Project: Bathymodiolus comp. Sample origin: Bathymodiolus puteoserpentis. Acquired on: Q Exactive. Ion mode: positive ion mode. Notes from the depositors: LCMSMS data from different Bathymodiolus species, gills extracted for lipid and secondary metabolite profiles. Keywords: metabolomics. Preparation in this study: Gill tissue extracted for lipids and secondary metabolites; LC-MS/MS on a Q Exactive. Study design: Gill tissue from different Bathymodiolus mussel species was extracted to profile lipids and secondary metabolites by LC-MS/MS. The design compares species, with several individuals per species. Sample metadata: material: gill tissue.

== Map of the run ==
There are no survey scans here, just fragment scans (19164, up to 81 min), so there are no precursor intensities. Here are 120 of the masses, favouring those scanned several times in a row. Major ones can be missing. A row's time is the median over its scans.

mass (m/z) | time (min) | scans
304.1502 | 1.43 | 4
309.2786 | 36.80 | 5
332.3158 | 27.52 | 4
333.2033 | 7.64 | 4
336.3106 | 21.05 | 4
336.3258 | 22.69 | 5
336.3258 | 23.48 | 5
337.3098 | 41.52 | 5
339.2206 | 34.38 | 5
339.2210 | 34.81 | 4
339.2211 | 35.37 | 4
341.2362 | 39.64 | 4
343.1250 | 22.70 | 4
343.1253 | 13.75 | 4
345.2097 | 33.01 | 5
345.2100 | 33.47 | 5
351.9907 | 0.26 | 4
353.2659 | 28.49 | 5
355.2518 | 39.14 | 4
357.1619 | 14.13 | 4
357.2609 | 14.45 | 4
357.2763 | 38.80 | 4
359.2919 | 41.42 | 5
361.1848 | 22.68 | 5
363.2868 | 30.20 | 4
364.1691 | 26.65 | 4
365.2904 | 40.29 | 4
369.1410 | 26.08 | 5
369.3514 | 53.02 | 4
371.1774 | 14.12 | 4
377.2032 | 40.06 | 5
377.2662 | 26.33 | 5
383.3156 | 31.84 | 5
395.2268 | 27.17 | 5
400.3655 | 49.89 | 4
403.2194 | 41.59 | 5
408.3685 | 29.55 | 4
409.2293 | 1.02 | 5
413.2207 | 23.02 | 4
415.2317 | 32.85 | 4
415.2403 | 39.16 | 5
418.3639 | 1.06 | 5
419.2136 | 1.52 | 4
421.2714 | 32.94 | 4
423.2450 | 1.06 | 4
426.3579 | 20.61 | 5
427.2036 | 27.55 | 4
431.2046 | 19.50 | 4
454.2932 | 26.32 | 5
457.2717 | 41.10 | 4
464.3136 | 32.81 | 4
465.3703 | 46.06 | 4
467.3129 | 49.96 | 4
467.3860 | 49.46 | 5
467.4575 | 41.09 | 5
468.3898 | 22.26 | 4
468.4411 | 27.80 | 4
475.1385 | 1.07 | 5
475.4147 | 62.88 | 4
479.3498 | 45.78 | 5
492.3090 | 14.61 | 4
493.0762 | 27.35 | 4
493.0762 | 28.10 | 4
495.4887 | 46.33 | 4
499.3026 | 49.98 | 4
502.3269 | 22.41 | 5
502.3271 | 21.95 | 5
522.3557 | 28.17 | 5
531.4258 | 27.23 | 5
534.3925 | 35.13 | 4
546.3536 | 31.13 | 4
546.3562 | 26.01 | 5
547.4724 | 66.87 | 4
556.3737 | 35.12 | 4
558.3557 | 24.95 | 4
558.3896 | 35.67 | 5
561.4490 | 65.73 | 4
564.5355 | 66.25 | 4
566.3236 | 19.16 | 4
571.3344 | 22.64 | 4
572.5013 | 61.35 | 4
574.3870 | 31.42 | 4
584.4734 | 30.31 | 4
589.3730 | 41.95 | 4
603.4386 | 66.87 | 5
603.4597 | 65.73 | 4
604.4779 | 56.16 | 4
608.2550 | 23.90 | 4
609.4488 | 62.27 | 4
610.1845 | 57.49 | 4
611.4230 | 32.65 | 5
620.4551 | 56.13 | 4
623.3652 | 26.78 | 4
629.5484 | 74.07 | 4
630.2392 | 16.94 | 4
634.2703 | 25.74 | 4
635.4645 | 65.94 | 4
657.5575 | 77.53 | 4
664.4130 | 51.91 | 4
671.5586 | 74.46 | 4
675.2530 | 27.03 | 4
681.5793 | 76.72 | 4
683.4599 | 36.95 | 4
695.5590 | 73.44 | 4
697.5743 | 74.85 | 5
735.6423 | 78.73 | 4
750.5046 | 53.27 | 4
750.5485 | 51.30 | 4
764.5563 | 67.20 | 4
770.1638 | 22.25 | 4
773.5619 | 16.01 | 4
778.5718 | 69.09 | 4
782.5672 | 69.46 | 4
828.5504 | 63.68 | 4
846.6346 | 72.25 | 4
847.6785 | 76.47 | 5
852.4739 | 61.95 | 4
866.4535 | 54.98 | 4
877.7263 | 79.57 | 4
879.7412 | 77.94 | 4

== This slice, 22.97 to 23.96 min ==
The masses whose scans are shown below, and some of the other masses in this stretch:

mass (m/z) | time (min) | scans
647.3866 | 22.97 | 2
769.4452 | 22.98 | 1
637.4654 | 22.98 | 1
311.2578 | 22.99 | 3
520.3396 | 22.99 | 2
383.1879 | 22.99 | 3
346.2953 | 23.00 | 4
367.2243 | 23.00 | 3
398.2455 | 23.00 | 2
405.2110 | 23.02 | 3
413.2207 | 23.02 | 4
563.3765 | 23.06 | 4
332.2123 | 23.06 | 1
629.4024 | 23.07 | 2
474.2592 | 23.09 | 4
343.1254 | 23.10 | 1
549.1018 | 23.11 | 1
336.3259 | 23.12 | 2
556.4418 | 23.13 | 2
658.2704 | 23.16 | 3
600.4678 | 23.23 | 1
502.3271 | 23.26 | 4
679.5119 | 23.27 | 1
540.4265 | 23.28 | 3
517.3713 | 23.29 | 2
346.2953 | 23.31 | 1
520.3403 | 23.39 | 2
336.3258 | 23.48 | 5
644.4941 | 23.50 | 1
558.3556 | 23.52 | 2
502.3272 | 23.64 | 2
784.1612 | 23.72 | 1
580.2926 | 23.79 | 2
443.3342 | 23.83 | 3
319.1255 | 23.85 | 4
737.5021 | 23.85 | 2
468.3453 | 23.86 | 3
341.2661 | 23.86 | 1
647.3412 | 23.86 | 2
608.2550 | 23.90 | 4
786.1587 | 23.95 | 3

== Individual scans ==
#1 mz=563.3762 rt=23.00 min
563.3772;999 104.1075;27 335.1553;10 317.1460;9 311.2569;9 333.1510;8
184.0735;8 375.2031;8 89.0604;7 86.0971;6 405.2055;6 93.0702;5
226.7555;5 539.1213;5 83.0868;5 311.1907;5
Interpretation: By mass alone: 104.1075 C5H14NO+, 93.0702 C7H9+, 89.0604 C4H9O2+, 86.0971 C5H12N+.

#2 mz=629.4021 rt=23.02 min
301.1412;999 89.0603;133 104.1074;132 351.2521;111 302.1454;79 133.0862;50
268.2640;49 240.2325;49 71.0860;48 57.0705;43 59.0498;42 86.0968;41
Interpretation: By mass alone: 133.0862 C6H13O3+, 104.1074 C5H14NO+, 89.0603 C4H9O2+.

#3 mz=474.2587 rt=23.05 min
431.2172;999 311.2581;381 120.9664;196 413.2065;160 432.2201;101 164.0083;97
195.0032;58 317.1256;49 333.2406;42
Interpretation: A weak lead: LPE 16:1, C21H42NO7P, [M+Na]+. (p = 0.52).
Peak assignments:
- m/z 431.2172 C19H37NaO7P+ loss of C2H5N
- m/z 413.2065 C19H35NaO6P+ loss of C2H7NO
- m/z 333.2406 C19H34NaO3+ loss of C2H8NO4P
- m/z 311.2581 C19H35O3+ loss of C2H7NNaO4P
- m/z 195.0032 C3H9NaO6P+
- m/z 164.0083 C2H8NNaO4P+

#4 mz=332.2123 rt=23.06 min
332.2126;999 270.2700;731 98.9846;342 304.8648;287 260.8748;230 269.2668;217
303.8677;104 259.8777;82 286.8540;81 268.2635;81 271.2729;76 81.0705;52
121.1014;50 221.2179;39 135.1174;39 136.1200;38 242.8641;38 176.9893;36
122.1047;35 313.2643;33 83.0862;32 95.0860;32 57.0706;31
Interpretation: By mass alone: 135.1174 C10H15+, 121.1014 C9H13+, 81.0705 C6H9+.

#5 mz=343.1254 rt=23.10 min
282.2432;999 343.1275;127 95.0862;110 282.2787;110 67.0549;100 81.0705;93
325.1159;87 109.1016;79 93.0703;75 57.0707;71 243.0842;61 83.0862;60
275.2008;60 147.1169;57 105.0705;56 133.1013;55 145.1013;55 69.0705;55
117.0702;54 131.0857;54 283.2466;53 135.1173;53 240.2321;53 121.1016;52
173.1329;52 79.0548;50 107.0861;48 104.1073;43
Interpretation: By mass alone: 147.1169 C11H15+, 145.1013 C11H13+, 135.1173 C10H15+, 133.1013 C10H13+, 131.0857 C10H11+, 121.1016 C9H13+, 117.0702 C9H9+, 109.1016 C8H13+, 105.0705 C8H9+, 95.0862 C7H11+, 93.0703 C7H9+, 83.0862 C6H11+, 81.0705 C6H9+, 69.0705 C5H9+, 67.0549 C5H7+.

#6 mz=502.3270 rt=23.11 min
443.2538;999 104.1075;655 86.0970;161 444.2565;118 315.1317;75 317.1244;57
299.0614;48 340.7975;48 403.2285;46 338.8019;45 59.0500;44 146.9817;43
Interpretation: C24H50NNaO6P+; most likely C24H50NO6P as [M+Na]+. No structure assigned. (p = 0.96). Likely class: Glycerophospholipids.
Peak assignments:
- m/z 443.2538 C21H41NaO6P+ loss of C3H9N
- m/z 146.9817 C2H5NaO4P+
- m/z 104.1075 C5H14NO+
- m/z 86.0970 C5H12N+
- m/z 59.0500 C3H7O+

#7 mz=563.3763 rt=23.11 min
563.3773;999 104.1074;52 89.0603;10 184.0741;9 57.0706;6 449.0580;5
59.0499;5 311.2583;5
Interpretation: The ion is C27H56NaO10+. This ion alone may not settle the call.

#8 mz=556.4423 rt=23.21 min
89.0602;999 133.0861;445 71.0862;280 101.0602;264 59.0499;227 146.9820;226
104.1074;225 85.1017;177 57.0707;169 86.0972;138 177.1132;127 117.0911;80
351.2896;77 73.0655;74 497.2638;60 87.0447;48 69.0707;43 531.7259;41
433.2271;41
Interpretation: The ion is C28H62NO9+. (p = 1.00). Likely class: Organooxygen compounds.
Peak assignments:
- m/z 177.1132 C8H17O4+
- m/z 133.0861 C6H13O3+
- m/z 117.0911 C6H13O2+
- m/z 101.0602 C5H9O2+
- m/z 89.0602 C4H9O2+
- m/z 87.0447 C4H7O2+
- m/z 85.1017 C6H13+
- m/z 73.0655 C4H9O+
- m/z 71.0862 C5H11+
- m/z 69.0707 C5H9+
- m/z 59.0499 C3H7O+
- m/z 57.0707 C4H9+

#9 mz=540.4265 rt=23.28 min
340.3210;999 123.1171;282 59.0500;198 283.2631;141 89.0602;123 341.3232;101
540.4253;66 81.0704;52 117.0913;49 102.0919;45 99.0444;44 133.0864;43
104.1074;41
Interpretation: C31H58NO6+; most likely C31H57NO6 as [M+H]+. No structure assigned. (p = 0.91). Likely class: Fatty Acyls.
Ranked candidates for C31H57NO6 [M+H]+:
- CCCCCCCCCCCCCCCC(=O)OCCN1C(C)(C)CC(OC(=O)CCC(=O)O)CC1(C)C (in silico) (0.23)
- other (0.77)
Peak assignments:
- m/z 540.4253 C31H58NO6+ (precursor)
- m/z 340.3210 C21H42NO2+
- m/z 283.2631 C18H35O2+
- m/z 123.1171 C9H15+
- m/z 117.0913 C6H13O2+
- m/z 104.1074 C5H14NO+
- m/z 102.0919 C5H12NO+
- m/z 99.0444 C5H7O2+
- m/z 81.0704 C6H9+
- m/z 59.0500 C3H7O+

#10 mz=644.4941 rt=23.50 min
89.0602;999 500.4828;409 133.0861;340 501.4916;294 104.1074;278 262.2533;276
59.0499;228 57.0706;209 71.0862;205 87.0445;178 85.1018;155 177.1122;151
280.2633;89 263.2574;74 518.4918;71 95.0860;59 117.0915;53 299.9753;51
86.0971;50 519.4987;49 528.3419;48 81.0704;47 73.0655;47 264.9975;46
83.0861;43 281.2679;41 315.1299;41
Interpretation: The ion is C32H70NO11+. (p = 0.99). Likely class: Organooxygen compounds.
Peak assignments:
- m/z 315.1299 C11H23O10+
- m/z 262.2533 C18H32N+
- m/z 177.1122 C8H17O4+
- m/z 133.0861 C6H13O3+
- m/z 117.0915 C6H13O2+
- m/z 95.0860 C7H11+
- m/z 89.0602 C4H9O2+
- m/z 87.0445 C4H7O2+
- m/z 85.1018 C6H13+
- m/z 83.0861 C6H11+
- m/z 81.0704 C6H9+
- m/z 73.0655 C4H9O+
- m/z 71.0862 C5H11+
- m/z 59.0499 C3H7O+
- m/z 57.0706 C4H9+

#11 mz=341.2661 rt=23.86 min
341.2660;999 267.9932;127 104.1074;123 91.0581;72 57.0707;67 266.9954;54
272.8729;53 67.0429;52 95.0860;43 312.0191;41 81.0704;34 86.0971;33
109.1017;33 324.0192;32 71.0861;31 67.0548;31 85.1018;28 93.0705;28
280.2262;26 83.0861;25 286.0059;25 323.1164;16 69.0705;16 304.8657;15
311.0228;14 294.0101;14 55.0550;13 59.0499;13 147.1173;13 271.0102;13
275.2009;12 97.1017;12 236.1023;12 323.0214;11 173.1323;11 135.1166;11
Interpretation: By mass alone: 109.1017 C8H13+, 104.1074 C5H14NO+, 97.1017 C7H13+, 95.0860 C7H11+, 93.0705 C7H9+, 86.0971 C5H12N+, 85.1018 C6H13+, 83.0861 C6H11+, 81.0704 C6H9+, 71.0861 C5H11+, 69.0705 C5H9+, 67.0548 C5H7+, 59.0499 C3H7O+, 57.0707 C4H9+, 55.0550 C4H7+.

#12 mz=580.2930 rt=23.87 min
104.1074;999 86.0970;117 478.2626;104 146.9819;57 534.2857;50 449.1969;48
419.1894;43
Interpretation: By mass alone: 104.1074 C5H14NO+, 86.0970 C5H12N+.

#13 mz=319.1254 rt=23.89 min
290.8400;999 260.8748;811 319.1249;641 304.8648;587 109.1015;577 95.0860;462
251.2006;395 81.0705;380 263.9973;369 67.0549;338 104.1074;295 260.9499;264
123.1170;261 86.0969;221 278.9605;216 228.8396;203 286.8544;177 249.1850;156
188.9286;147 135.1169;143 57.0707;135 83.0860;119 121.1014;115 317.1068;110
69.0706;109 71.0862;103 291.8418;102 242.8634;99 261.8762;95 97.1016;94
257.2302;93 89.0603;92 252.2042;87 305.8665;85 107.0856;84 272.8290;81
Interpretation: By mass alone: 135.1169 C10H15+, 123.1170 C9H15+, 121.1014 C9H13+, 109.1015 C8H13+, 107.0856 C8H11+, 104.1074 C5H14NO+, 97.1016 C7H13+, 95.0860 C7H11+, 89.0603 C4H9O2+, 86.0969 C5H12N+, 83.0860 C6H11+, 81.0705 C6H9+, 71.0862 C5H11+, 69.0706 C5H9+, 67.0549 C5H7+.

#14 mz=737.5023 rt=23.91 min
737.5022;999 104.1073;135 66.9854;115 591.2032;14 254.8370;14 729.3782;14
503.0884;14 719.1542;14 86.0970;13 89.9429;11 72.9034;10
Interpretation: Best ion formula, uncertain: C36H74NaO13+. This ion alone may not settle the call.

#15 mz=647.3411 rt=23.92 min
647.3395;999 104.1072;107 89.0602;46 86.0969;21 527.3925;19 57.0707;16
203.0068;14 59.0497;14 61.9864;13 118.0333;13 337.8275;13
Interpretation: By mass alone: 104.1072 C5H14NO+, 89.0602 C4H9O2+, 86.0969 C5H12N+, 59.0497 C3H7O+.

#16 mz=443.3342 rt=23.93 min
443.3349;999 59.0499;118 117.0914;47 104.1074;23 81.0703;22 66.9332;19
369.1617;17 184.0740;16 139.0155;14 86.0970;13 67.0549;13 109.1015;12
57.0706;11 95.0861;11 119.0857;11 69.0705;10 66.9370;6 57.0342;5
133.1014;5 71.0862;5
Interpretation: By mass alone: 119.0857 C9H11+, 117.0914 C6H13O2+, 109.1015 C8H13+, 104.1074 C5H14NO+, 95.0861 C7H11+, 86.0970 C5H12N+, 81.0703 C6H9+, 69.0705 C5H9+, 67.0549 C5H7+, 59.0499 C3H7O+, 57.0706 C4H9+.

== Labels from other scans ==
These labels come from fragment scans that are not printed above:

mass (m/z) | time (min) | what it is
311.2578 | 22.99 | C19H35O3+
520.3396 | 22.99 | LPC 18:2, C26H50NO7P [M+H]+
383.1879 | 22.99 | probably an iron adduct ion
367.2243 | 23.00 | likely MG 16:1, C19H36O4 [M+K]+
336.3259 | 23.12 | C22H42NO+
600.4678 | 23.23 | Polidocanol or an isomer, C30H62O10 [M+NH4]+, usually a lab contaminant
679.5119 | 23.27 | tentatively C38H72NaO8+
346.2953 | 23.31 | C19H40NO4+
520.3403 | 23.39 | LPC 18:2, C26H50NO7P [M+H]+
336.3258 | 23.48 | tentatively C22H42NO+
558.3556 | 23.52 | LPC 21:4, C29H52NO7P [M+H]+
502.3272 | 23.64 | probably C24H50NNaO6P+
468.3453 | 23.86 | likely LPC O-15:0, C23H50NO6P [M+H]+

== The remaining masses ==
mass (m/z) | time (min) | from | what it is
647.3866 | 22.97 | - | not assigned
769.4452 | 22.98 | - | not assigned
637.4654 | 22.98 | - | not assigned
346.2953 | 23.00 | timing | probably [M+NH4]+ of the molecule that gives 367.2243 (likely MG 16:1)
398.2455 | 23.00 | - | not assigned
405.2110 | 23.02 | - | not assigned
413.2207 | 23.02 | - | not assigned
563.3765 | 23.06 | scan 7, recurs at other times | probably C27H56NaO10+ (perhaps background, or a peak's tail)
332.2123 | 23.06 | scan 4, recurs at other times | not assigned (perhaps background, or a peak's tail)
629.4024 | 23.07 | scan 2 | not assigned
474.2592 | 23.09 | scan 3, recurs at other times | tentatively LPE 16:1, C21H42NO7P [M+Na]+ (perhaps background, or a peak's tail)
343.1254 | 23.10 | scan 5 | not assigned
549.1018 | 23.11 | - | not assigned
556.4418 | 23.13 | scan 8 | C28H62NO9+
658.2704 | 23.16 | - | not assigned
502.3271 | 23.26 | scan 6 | probably C24H50NO6P [M+Na]+
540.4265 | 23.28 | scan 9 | probably C31H57NO6 [M+H]+
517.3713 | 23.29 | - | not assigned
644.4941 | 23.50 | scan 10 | C32H70NO11+
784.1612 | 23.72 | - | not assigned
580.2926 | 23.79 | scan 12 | not assigned
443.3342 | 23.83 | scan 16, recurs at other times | not assigned (perhaps background, or a peak's tail)
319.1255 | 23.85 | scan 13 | not assigned
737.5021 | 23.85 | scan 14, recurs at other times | tentatively C36H74NaO13+ (perhaps background, or a peak's tail)
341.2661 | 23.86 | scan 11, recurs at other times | not assigned (perhaps background, or a peak's tail)
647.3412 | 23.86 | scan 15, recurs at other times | not assigned (perhaps background, or a peak's tail)
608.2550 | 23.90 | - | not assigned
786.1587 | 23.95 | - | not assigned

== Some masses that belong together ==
- At 23.00 min, 2 masses probably come from one molecule, likely MG 16:1 (C19H36O4): 367.2243 [M+K]+ and 346.2953 [M+NH4]+.